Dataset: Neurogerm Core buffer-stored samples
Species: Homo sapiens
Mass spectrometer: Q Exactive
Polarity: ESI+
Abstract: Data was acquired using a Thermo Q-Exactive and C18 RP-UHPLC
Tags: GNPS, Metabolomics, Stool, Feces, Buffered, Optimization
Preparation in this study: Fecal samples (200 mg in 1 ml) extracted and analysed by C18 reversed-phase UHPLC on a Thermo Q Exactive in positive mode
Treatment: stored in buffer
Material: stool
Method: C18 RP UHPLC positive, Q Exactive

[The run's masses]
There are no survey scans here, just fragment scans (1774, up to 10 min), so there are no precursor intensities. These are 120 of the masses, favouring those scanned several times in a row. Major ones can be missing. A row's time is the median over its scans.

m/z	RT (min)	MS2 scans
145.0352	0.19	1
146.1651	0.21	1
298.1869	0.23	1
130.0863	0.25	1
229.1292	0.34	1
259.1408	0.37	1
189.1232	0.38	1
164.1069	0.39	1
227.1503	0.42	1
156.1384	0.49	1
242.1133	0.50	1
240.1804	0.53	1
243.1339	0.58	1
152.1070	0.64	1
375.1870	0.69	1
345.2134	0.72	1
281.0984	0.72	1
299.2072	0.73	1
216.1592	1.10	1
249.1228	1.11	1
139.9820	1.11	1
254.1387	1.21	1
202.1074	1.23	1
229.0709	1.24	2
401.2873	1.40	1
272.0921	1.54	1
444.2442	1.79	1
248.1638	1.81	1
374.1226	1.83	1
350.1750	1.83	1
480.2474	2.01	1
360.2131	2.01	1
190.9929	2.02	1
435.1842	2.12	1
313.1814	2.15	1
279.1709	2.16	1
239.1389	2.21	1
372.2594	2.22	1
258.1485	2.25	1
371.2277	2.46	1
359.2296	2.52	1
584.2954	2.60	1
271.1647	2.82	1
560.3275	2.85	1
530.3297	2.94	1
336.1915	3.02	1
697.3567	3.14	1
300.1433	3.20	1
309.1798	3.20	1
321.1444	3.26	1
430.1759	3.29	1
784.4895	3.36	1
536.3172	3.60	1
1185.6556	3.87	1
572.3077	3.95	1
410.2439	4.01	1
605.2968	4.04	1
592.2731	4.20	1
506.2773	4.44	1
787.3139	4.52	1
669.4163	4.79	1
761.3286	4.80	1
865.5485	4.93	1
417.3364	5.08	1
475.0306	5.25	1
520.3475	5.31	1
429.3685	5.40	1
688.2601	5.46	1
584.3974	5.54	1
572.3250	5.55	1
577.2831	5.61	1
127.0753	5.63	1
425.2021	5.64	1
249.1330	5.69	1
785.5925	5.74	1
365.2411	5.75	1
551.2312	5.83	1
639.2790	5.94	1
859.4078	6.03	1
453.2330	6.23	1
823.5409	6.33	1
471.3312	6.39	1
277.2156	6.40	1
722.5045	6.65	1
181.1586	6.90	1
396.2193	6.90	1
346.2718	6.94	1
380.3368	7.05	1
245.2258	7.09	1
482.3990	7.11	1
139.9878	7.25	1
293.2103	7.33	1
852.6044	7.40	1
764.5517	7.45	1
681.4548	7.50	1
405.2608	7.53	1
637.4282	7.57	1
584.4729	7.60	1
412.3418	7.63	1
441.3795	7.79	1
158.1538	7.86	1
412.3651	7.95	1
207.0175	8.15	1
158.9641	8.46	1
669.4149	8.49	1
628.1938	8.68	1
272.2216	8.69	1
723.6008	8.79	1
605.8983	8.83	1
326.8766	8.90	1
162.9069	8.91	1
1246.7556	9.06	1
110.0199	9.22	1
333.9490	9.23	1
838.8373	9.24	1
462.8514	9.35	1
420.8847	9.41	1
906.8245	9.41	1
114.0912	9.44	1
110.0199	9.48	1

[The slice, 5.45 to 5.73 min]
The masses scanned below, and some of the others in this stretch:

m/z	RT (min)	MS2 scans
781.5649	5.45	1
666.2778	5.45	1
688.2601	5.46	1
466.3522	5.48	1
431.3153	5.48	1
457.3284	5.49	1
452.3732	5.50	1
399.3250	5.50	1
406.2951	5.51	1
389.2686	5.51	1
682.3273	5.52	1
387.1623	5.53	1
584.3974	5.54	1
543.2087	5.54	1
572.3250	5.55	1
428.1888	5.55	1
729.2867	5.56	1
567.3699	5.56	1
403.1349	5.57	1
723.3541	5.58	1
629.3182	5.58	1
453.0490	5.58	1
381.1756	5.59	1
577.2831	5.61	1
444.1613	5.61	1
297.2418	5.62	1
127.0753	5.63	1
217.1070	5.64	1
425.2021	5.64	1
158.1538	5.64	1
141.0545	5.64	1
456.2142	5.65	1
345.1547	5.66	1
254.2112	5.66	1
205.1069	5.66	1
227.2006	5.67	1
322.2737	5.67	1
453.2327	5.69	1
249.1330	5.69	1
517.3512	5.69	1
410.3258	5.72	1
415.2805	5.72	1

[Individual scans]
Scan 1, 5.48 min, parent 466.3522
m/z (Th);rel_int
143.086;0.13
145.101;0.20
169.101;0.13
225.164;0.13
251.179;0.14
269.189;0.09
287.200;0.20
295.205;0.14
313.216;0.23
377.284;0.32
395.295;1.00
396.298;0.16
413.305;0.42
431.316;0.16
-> C27H48NO5+; most likely C27H44O5 as [M+NH4]+. No structure assigned. Likely class: Steroids and steroid derivatives.
Candidates for C27H44O5 [M+NH4]+, with the chance of each: 0.15 3alpha,12alpha-Dihydroxy-7-oxo-5beta-cholestan-26-oic acid, CC(CCCC(C)C1CCC2C3C(=O)CC4CC(O)CCC4(C)C3CC(O)C12C)C(=O)O | 0.04 CC1(C)CCC(C(C)(O)C2CCC3(O)C4=CCC5CC(O)C(O)CC5(C)C4CCC23C)O1 | 0.81 something else
Assigned peaks: 143.086 C11H11+ | 145.101 C11H13+ | 169.101 C13H13+ | 225.164 C17H21+ | 251.179 C19H23+ | 377.284 C27H37O+ | 395.295 C27H39O2+ | 413.305 C27H41O3+ (2 H2O + NH3 lost) | 431.316 C27H43O4+ (H2O + NH3 lost)

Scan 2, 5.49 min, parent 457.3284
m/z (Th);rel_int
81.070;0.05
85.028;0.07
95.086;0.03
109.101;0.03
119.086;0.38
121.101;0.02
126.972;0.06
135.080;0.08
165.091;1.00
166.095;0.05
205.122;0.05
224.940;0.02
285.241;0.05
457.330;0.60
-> Composition C29H45O4+; not identified further. Likely class: Prenol lipids. A better scan would help confirm this.
Candidates for C29H44O4 [M+H]+, with the chance of each: 0.12 CC(=CCCC(C)=CCCC1(C)CCc2c(C)c(O)c(C)c(C)c2O1)CCC=C(CO)CO | 0.04 CC(=CCCC1(C)CCc2c(C)c(O)c(C)c(C)c2O1)CCC=C(C)CCCC(C)C(=O)O (in silico) | 0.84 something else
Assigned peaks: 81.070 C6H9+ | 85.028 C4H5O2+ | 119.086 C9H11+ | 135.080 C9H11O+ | 165.091 C10H13O2+ | 205.122 C13H17O2+ | 285.241 C17H33O3+ | 457.330 C29H45O4+ precursor

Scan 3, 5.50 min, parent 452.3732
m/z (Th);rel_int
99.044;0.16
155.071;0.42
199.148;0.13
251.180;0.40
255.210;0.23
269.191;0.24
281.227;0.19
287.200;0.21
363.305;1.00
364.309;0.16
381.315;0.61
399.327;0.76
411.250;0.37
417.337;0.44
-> C27H50NO4+; most likely C27H46O4 as [M+NH4]+. No structure assigned. Likely class: Steroids and steroid derivatives.
Assigned peaks: 99.044 C5H7O2+ | 155.071 C8H11O3+ | 199.148 C15H19+ | 363.305 C27H39+ | 381.315 C27H41O+ | 399.327 C27H43O2+ (2 H2O + NH3 lost) | 417.337 C27H45O3+ (H2O + NH3 lost)

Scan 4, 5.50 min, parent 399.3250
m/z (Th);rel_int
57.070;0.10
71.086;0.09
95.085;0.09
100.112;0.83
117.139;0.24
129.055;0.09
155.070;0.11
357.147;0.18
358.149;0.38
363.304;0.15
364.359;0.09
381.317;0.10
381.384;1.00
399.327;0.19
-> Composition C27H43O2+; not identified further. A better scan would help confirm this. Much of the strong signal is not assigned to this ion.

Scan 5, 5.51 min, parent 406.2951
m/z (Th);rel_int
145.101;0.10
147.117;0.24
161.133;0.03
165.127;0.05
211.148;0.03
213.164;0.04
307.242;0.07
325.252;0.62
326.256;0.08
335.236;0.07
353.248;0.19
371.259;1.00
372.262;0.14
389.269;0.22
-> Composition C24H40NO4+; not identified further. Likely class: Steroids and steroid derivatives.
Assigned peaks: 145.101 C11H13+ | 147.117 C11H15+ | 165.127 C11H17O+ | 213.164 C16H21+ | 307.242 C23H31+ | 325.252 C23H33O+ | 335.236 C24H31O+ | 353.248 C24H33O2+ (2 H2O + NH3 lost) | 371.259 C24H35O3+ (H2O + NH3 lost) | 389.269 C24H37O4+ (NH3 lost)

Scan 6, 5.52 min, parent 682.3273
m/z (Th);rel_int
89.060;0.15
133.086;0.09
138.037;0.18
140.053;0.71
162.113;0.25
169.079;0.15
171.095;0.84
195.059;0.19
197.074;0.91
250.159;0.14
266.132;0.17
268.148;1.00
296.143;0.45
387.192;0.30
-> C35H48N5O7S+; most likely C35H47N5O7S as [M+H]+. No structure assigned.
Candidates for C35H47N5O7S [M+H]+, with the chance of each: 0.19 CC(C)c1nc(CN(C)C(=O)NC(C(=O)NC(Cc2ccccc2)CC(O)C(Cc2ccccc2)NC(=O)OCC(=O)O)C(C)C)cs1 (in silico) | 0.04 CC(C)c1nc(CN(C)C(=O)NC(C(=O)NC(Cc2ccccc2)C(O)CC(Cc2ccccc2)NC(=O)OCC(=O)O)C(C)C)cs1 (in silico) | 0.77 something else
Assigned peaks: 138.037 C7H8NS+ | 140.053 C7H10NS+ | 162.113 C7H16NO3+ | 169.079 C8H13N2S+ | 171.095 C8H15N2S+ | 195.059 C9H11N2OS+ | 197.074 C9H13N2OS+ | 266.132 C13H20N3OS+ | 268.148 C13H22N3OS+

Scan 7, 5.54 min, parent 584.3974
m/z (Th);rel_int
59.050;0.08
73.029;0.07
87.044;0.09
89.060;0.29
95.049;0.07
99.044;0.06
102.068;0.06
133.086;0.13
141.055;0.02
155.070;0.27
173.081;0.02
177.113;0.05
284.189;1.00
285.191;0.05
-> By mass alone: 155.070 C8H11O3+, 133.086 C6H13O3+, 99.044 C5H7O2+, 95.049 C6H7O+, 89.060 C4H9O2+, 87.044 C4H7O2+, 73.029 C3H5O2+, 59.050 C3H7O+. Possible markers: 89.060 (polyethylene glycol unit).

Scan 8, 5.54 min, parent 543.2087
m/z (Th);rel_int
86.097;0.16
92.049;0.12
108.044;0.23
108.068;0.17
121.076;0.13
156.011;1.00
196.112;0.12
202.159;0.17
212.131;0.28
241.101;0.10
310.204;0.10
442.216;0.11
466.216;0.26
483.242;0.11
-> By mass alone: 121.076 C7H9N2+, 108.044 C6H6NO+, 92.049 C6H6N+, 86.097 C5H12N+. Possible markers: 86.097 (leucine or isoleucine immonium).

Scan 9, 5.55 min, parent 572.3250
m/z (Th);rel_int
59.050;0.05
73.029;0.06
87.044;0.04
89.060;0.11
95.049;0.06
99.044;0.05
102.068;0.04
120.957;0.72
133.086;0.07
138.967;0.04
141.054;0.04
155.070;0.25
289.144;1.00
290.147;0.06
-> By mass alone: 155.070 C8H11O3+, 133.086 C6H13O3+, 95.049 C6H7O+, 89.060 C4H9O2+, 73.029 C3H5O2+, 59.050 C3H7O+.

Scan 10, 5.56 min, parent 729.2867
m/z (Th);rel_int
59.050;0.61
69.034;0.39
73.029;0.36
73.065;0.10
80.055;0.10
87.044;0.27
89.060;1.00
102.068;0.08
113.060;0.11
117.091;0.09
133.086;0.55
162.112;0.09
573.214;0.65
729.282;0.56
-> By mass alone: 133.086 C6H13O3+, 117.091 C6H13O2+, 113.060 C6H9O2+, 89.060 C4H9O2+, 87.044 C4H7O2+, 73.065 C4H9O+, 73.029 C3H5O2+, 69.034 C4H5O+, 59.050 C3H7O+. Possible markers: 133.086 (polyethylene glycol unit), 89.060 (polyethylene glycol unit). Ranked ion formulas (unconfirmed): C36H45N2O14+ 0.12.

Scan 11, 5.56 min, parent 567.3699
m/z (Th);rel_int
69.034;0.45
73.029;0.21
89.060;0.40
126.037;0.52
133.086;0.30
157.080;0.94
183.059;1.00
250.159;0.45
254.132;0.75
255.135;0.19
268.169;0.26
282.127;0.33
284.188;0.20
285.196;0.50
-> By mass alone: 133.086 C6H13O3+, 89.060 C4H9O2+, 73.029 C3H5O2+, 69.034 C4H5O+. Possible markers: 133.086 (polyethylene glycol unit), 89.060 (polyethylene glycol unit).

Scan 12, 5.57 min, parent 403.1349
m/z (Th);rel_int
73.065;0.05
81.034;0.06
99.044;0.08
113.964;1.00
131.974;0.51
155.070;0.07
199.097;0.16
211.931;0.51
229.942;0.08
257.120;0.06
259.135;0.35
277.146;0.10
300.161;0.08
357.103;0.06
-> Probably not a sample metabolite as such: iron adduct ion, FeC16H31N2O4S+.

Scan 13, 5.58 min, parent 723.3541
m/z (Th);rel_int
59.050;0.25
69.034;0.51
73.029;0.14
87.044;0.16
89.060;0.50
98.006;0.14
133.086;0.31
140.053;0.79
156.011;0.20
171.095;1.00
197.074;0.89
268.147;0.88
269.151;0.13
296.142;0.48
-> Ion formula probably C37H51N6O7S+. This ion alone may not settle the call.
Assigned peaks: 59.050 C3H7O+ | 69.034 C4H5O+ | 73.029 C3H5O2+ | 87.044 C4H7O2+ | 98.006 C4H4NS+ | 140.053 C7H10NS+ | 156.011 C6H6NO2S+ | 171.095 C8H15N2S+ | 197.074 C9H13N2OS+ | 268.147 C13H22N3OS+

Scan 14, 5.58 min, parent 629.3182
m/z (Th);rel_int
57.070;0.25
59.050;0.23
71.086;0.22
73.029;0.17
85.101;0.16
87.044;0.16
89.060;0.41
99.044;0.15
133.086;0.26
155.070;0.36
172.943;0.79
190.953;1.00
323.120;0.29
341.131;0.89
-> By mass alone: 155.070 C8H11O3+, 133.086 C6H13O3+, 99.044 C5H7O2+, 89.060 C4H9O2+, 87.044 C4H7O2+, 85.101 C6H13+, 73.029 C3H5O2+, 71.086 C5H11+, 59.050 C3H7O+, 57.070 C4H9+. Possible markers: 133.086 (polyethylene glycol unit), 89.060 (polyethylene glycol unit).

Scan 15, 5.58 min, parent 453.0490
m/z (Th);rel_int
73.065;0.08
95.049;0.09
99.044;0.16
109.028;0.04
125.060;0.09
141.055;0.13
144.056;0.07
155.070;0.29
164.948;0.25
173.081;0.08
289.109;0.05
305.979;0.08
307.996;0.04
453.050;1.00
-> By mass alone: 155.070 C8H11O3+, 141.055 C7H9O3+, 125.060 C7H9O2+, 109.028 C6H5O2+, 99.044 C5H7O2+, 95.049 C6H7O+, 73.065 C4H9O+.

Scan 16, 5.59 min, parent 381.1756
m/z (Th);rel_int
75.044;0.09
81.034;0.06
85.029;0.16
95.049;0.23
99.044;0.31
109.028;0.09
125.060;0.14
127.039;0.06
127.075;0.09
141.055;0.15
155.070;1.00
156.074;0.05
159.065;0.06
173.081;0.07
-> Composition C16H29O10+; not identified further.
Assigned peaks: 75.044 C3H7O2+ | 81.034 C5H5O+ | 85.029 C4H5O2+ | 95.049 C6H7O+ | 99.044 C5H7O2+ | 109.028 C6H5O2+ | 125.060 C7H9O2+ | 127.039 C6H7O3+ | 127.075 C7H11O2+ | 141.055 C7H9O3+ | 155.070 C8H11O3+ | 159.065 C7H11O4+ | 173.081 C8H13O4+

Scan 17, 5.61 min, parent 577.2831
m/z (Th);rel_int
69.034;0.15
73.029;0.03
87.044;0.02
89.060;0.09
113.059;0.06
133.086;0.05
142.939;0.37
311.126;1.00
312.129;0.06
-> By mass alone: 89.060 C4H9O2+, 69.034 C4H5O+.

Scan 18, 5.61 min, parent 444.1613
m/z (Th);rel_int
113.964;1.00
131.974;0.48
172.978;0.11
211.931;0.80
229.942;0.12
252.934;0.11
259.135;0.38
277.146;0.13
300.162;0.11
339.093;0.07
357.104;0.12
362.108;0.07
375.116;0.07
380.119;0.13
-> Probably not a sample metabolite as such: iron adduct ion, FeC18H34N3O4S+.

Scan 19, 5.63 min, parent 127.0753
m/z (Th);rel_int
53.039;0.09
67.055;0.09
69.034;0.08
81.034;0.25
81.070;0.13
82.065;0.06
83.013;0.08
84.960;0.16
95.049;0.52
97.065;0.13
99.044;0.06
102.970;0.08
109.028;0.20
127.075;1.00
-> C7H11O2+; most likely C7H10O2 as [M+H]+. No structure assigned.
Assigned peaks: 53.039 C4H5+ (C3H6O2 lost) | 67.055 C5H7+ (C2H4O2 lost) | 69.034 C4H5O+ (C3H6O lost) | 81.034 C5H5O+ (C2H6O lost) | 81.070 C6H9+ (CH2O2 lost) | 83.013 C4H3O2+ (C3H8 lost) | 95.049 C6H7O+ (CH4O lost) | 97.065 C6H9O+ (CH2O lost) | 99.044 C5H7O2+ (C2H4 lost) | 127.075 C7H11O2+ precursor

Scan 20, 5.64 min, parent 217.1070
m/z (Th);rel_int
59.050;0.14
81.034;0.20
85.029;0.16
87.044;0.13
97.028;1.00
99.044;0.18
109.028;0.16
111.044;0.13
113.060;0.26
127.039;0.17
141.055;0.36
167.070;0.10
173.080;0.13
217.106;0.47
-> Composition C10H17O5+; not identified further.
Assigned peaks: 59.050 C3H7O+ | 81.034 C5H5O+ | 85.029 C4H5O2+ | 87.044 C4H7O2+ | 97.028 C5H5O2+ | 99.044 C5H7O2+ | 109.028 C6H5O2+ | 111.044 C6H7O2+ | 113.060 C6H9O2+ | 127.039 C6H7O3+ (C4H10O2 lost) | 141.055 C7H9O3+ (C3H8O2 lost) | 167.070 C9H11O3+ | 173.080 C8H13O4+ (C2H4O lost) | 217.106 C10H17O5+ precursor

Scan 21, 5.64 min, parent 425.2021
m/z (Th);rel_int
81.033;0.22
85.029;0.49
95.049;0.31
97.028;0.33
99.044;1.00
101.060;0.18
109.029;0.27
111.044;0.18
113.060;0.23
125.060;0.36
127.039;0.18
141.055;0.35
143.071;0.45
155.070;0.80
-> Ion formula probably C18H33O11+.
Assigned peaks: 81.033 C5H5O+ | 85.029 C4H5O2+ | 95.049 C6H7O+ | 97.028 C5H5O2+ | 99.044 C5H7O2+ | 101.060 C5H9O2+ | 109.029 C6H5O2+ | 111.044 C6H7O2+ | 113.060 C6H9O2+ | 125.060 C7H9O2+ | 127.039 C6H7O3+ | 141.055 C7H9O3+ | 143.071 C7H11O3+ | 155.070 C8H11O3+

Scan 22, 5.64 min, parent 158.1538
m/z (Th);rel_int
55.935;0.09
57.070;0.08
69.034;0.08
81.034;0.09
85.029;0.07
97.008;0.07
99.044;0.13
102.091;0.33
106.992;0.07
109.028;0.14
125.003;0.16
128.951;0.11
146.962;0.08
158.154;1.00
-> C9H20NO+; most likely C9H19NO as [M+H]+. No structure assigned.

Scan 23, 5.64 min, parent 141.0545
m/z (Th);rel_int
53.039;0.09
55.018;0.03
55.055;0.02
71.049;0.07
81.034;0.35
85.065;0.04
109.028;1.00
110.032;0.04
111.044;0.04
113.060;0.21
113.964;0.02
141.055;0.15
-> Composition C7H9O3+; not identified further.
Assigned peaks: 53.039 C4H5+ (C3H4O3 lost) | 71.049 C4H7O+ (C3H2O2 lost) | 81.034 C5H5O+ (C2H4O2 lost) | 109.028 C6H5O2+ (CH4O lost) | 113.060 C6H9O2+ (CO lost) | 141.055 C7H9O3+ precursor

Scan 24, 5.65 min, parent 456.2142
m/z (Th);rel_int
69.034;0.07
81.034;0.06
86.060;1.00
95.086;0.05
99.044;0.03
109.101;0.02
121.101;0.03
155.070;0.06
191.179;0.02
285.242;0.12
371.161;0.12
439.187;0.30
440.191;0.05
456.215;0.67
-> Ion formula probably C25H26N7O2+.
Assigned peaks: 69.034 C4H5O+ | 81.034 C5H5O+ | 86.060 C4H8NO+ | 95.086 C7H11+ | 371.161 C21H19N6O+ (C4H7NO lost) | 439.187 C25H23N6O2+ (NH3 lost) | 456.215 C25H26N7O2+ precursor

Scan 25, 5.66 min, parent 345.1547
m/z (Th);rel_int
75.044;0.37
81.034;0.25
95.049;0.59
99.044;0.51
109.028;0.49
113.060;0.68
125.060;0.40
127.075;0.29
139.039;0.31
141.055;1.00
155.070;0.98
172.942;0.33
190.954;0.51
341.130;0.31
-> Composition C16H25O8+; not identified further.
Assigned peaks: 75.044 C3H7O2+ | 81.034 C5H5O+ | 95.049 C6H7O+ | 99.044 C5H7O2+ | 109.028 C6H5O2+ | 113.060 C6H9O2+ | 125.060 C7H9O2+ | 127.075 C7H11O2+ | 139.039 C7H7O3+ | 141.055 C7H9O3+ | 155.070 C8H11O3+

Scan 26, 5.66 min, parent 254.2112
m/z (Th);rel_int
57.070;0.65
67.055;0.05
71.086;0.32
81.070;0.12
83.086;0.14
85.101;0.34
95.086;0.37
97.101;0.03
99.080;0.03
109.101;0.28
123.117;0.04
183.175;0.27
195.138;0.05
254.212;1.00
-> Composition C15H28NO2+; not identified further.
Assigned peaks: 57.070 C4H9+ | 67.055 C5H7+ | 71.086 C5H11+ | 81.070 C6H9+ | 83.086 C6H11+ | 85.101 C6H13+ | 95.086 C7H11+ | 97.101 C7H13+ | 99.080 C6H11O+ | 109.101 C8H13+ | 123.117 C9H15+ | 183.175 C12H23O+ (C3H5NO lost) | 195.138 C12H19O2+ (C3H9N lost) | 254.212 C15H28NO2+ precursor

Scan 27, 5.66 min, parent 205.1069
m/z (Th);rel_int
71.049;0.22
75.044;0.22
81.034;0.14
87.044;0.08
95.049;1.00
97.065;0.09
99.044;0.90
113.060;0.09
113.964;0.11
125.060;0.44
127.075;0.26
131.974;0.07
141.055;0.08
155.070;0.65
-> Composition C9H17O5+; not identified further.
Assigned peaks: 71.049 C4H7O+ | 75.044 C3H7O2+ | 81.034 C5H5O+ | 87.044 C4H7O2+ | 95.049 C6H7O+ | 97.065 C6H9O+ | 99.044 C5H7O2+ | 113.060 C6H9O2+ (C3H8O3 lost) | 125.060 C7H9O2+ | 127.075 C7H11O2+ (C2H6O3 lost) | 141.055 C7H9O3+ | 155.070 C8H11O3+

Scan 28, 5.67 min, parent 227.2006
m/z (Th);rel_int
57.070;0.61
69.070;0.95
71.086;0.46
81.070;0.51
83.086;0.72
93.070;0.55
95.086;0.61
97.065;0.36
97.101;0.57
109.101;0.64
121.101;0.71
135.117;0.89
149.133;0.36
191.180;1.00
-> Composition C14H27O2+; not identified further.
Assigned peaks: 57.070 C4H9+ | 69.070 C5H9+ | 71.086 C5H11+ | 81.070 C6H9+ | 83.086 C6H11+ | 93.070 C7H9+ | 95.086 C7H11+ | 97.065 C6H9O+ | 97.101 C7H13+ | 109.101 C8H13+ | 121.101 C9H13+ | 149.133 C11H17+ | 191.180 C14H23+ (2 H2O lost)

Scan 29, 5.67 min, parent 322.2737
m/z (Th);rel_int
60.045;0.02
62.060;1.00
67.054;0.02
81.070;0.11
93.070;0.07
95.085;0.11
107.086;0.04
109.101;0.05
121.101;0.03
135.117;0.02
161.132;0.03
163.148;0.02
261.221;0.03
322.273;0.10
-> A weak lead: NAE 18:3, C20H35NO2, [M+H]+.
Assigned peaks: 62.060 C2H8NO+ | 81.070 C6H9+ | 93.070 C7H9+ | 95.085 C7H11+ | 107.086 C8H11+ | 109.101 C8H13+ | 322.273 C20H36NO2+ precursor

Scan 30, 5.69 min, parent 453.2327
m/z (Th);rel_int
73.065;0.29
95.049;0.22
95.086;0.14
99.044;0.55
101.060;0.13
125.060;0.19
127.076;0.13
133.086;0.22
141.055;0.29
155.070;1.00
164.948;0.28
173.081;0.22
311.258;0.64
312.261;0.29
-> C20H37O11+; most likely C20H36O11 as [M+H]+. No structure assigned.
Assigned peaks: 73.065 C4H9O+ | 95.049 C6H7O+ | 95.086 C7H11+ | 99.044 C5H7O2+ | 101.060 C5H9O2+ | 125.060 C7H9O2+ | 127.076 C7H11O2+ | 133.086 C6H13O3+ | 141.055 C7H9O3+ | 155.070 C8H11O3+ | 173.081 C8H13O4+

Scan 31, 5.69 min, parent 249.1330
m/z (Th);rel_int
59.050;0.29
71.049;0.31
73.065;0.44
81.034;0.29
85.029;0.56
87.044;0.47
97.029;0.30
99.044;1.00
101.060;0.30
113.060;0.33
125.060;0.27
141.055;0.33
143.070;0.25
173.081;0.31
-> Composition C11H21O6+; not identified further.
Assigned peaks: 59.050 C3H7O+ | 71.049 C4H7O+ | 73.065 C4H9O+ | 81.034 C5H5O+ | 85.029 C4H5O2+ | 87.044 C4H7O2+ | 97.029 C5H5O2+ | 99.044 C5H7O2+ | 101.060 C5H9O2+ | 113.060 C6H9O2+ | 125.060 C7H9O2+ | 143.070 C7H11O3+ | 173.081 C8H13O4+ (C3H8O2 lost)

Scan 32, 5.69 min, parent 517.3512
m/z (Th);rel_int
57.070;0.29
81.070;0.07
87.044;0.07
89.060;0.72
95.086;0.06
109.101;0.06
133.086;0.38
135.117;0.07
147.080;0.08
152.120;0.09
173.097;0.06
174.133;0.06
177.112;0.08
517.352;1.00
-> Ion formula probably C29H50NaO6+. This ion alone may not settle the call.
Assigned peaks: 57.070 C4H9+ | 81.070 C6H9+ | 87.044 C4H7O2+ | 95.086 C7H11+ | 109.101 C8H13+ | 135.117 C10H15+ | 147.080 C10H11O+ | 173.097 C12H13O+ | 517.352 C29H50NaO6+ precursor

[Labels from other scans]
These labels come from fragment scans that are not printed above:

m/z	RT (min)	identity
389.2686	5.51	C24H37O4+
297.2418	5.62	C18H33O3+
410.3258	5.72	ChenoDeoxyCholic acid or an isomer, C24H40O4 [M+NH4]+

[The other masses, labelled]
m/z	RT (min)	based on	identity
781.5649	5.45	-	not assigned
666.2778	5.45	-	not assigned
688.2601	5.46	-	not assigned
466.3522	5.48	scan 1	probably C27H44O5 [M+NH4]+
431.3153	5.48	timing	probably [M+H-H2O]+ of the molecule that gives 466.3522 (C27H44O5)
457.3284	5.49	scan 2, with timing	probably C29H45O4+, though it may just be [M+Na]+ of the molecule that gives 452.3732 (C27H46O4)
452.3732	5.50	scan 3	probably C27H46O4 [M+NH4]+
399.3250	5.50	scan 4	probably C27H43O2+ (the spectrum may be mixed)
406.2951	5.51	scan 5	C24H40NO4+
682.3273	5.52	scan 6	probably C35H47N5O7S [M+H]+
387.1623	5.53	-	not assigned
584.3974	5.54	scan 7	not assigned
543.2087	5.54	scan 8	not assigned
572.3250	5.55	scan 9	not assigned
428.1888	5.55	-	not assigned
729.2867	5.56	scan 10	not assigned
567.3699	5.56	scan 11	not assigned
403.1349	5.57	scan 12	probably an iron adduct ion
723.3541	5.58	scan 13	tentatively C37H51N6O7S+
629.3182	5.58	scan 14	not assigned
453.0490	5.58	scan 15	not assigned
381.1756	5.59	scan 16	C16H29O10+
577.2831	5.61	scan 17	not assigned
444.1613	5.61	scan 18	probably an iron adduct ion
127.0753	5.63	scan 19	probably C7H10O2 [M+H]+
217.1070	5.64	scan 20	C10H17O5+
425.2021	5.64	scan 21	tentatively C18H33O11+
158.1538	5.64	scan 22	probably C9H19NO [M+H]+
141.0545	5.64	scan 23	C7H9O3+
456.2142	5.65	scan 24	tentatively C25H26N7O2+
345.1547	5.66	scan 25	C16H25O8+
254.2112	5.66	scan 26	C15H28NO2+
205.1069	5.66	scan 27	C9H17O5+
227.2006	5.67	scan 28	C14H27O2+
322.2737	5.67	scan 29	tentatively NAE 18:3, C20H35NO2 [M+H]+
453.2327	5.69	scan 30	probably C20H36O11 [M+H]+
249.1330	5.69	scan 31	C11H21O6+
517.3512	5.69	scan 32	tentatively C29H50NaO6+
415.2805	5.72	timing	probably [M+Na]+ of the molecule that gives 410.3258 (ChenoDeoxyCholic acid or an isomer)

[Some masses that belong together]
- At 5.48 min, 2 masses probably come from one molecule, C27H44O5: 466.3522 [M+NH4]+ and 431.3153 [M+H-H2O]+.
- At 5.72 min, 2 masses probably come from one molecule, ChenoDeoxyCholic acid or an isomer (C24H40O4): 410.3258 [M+NH4]+ and 415.2805 [M+Na]+.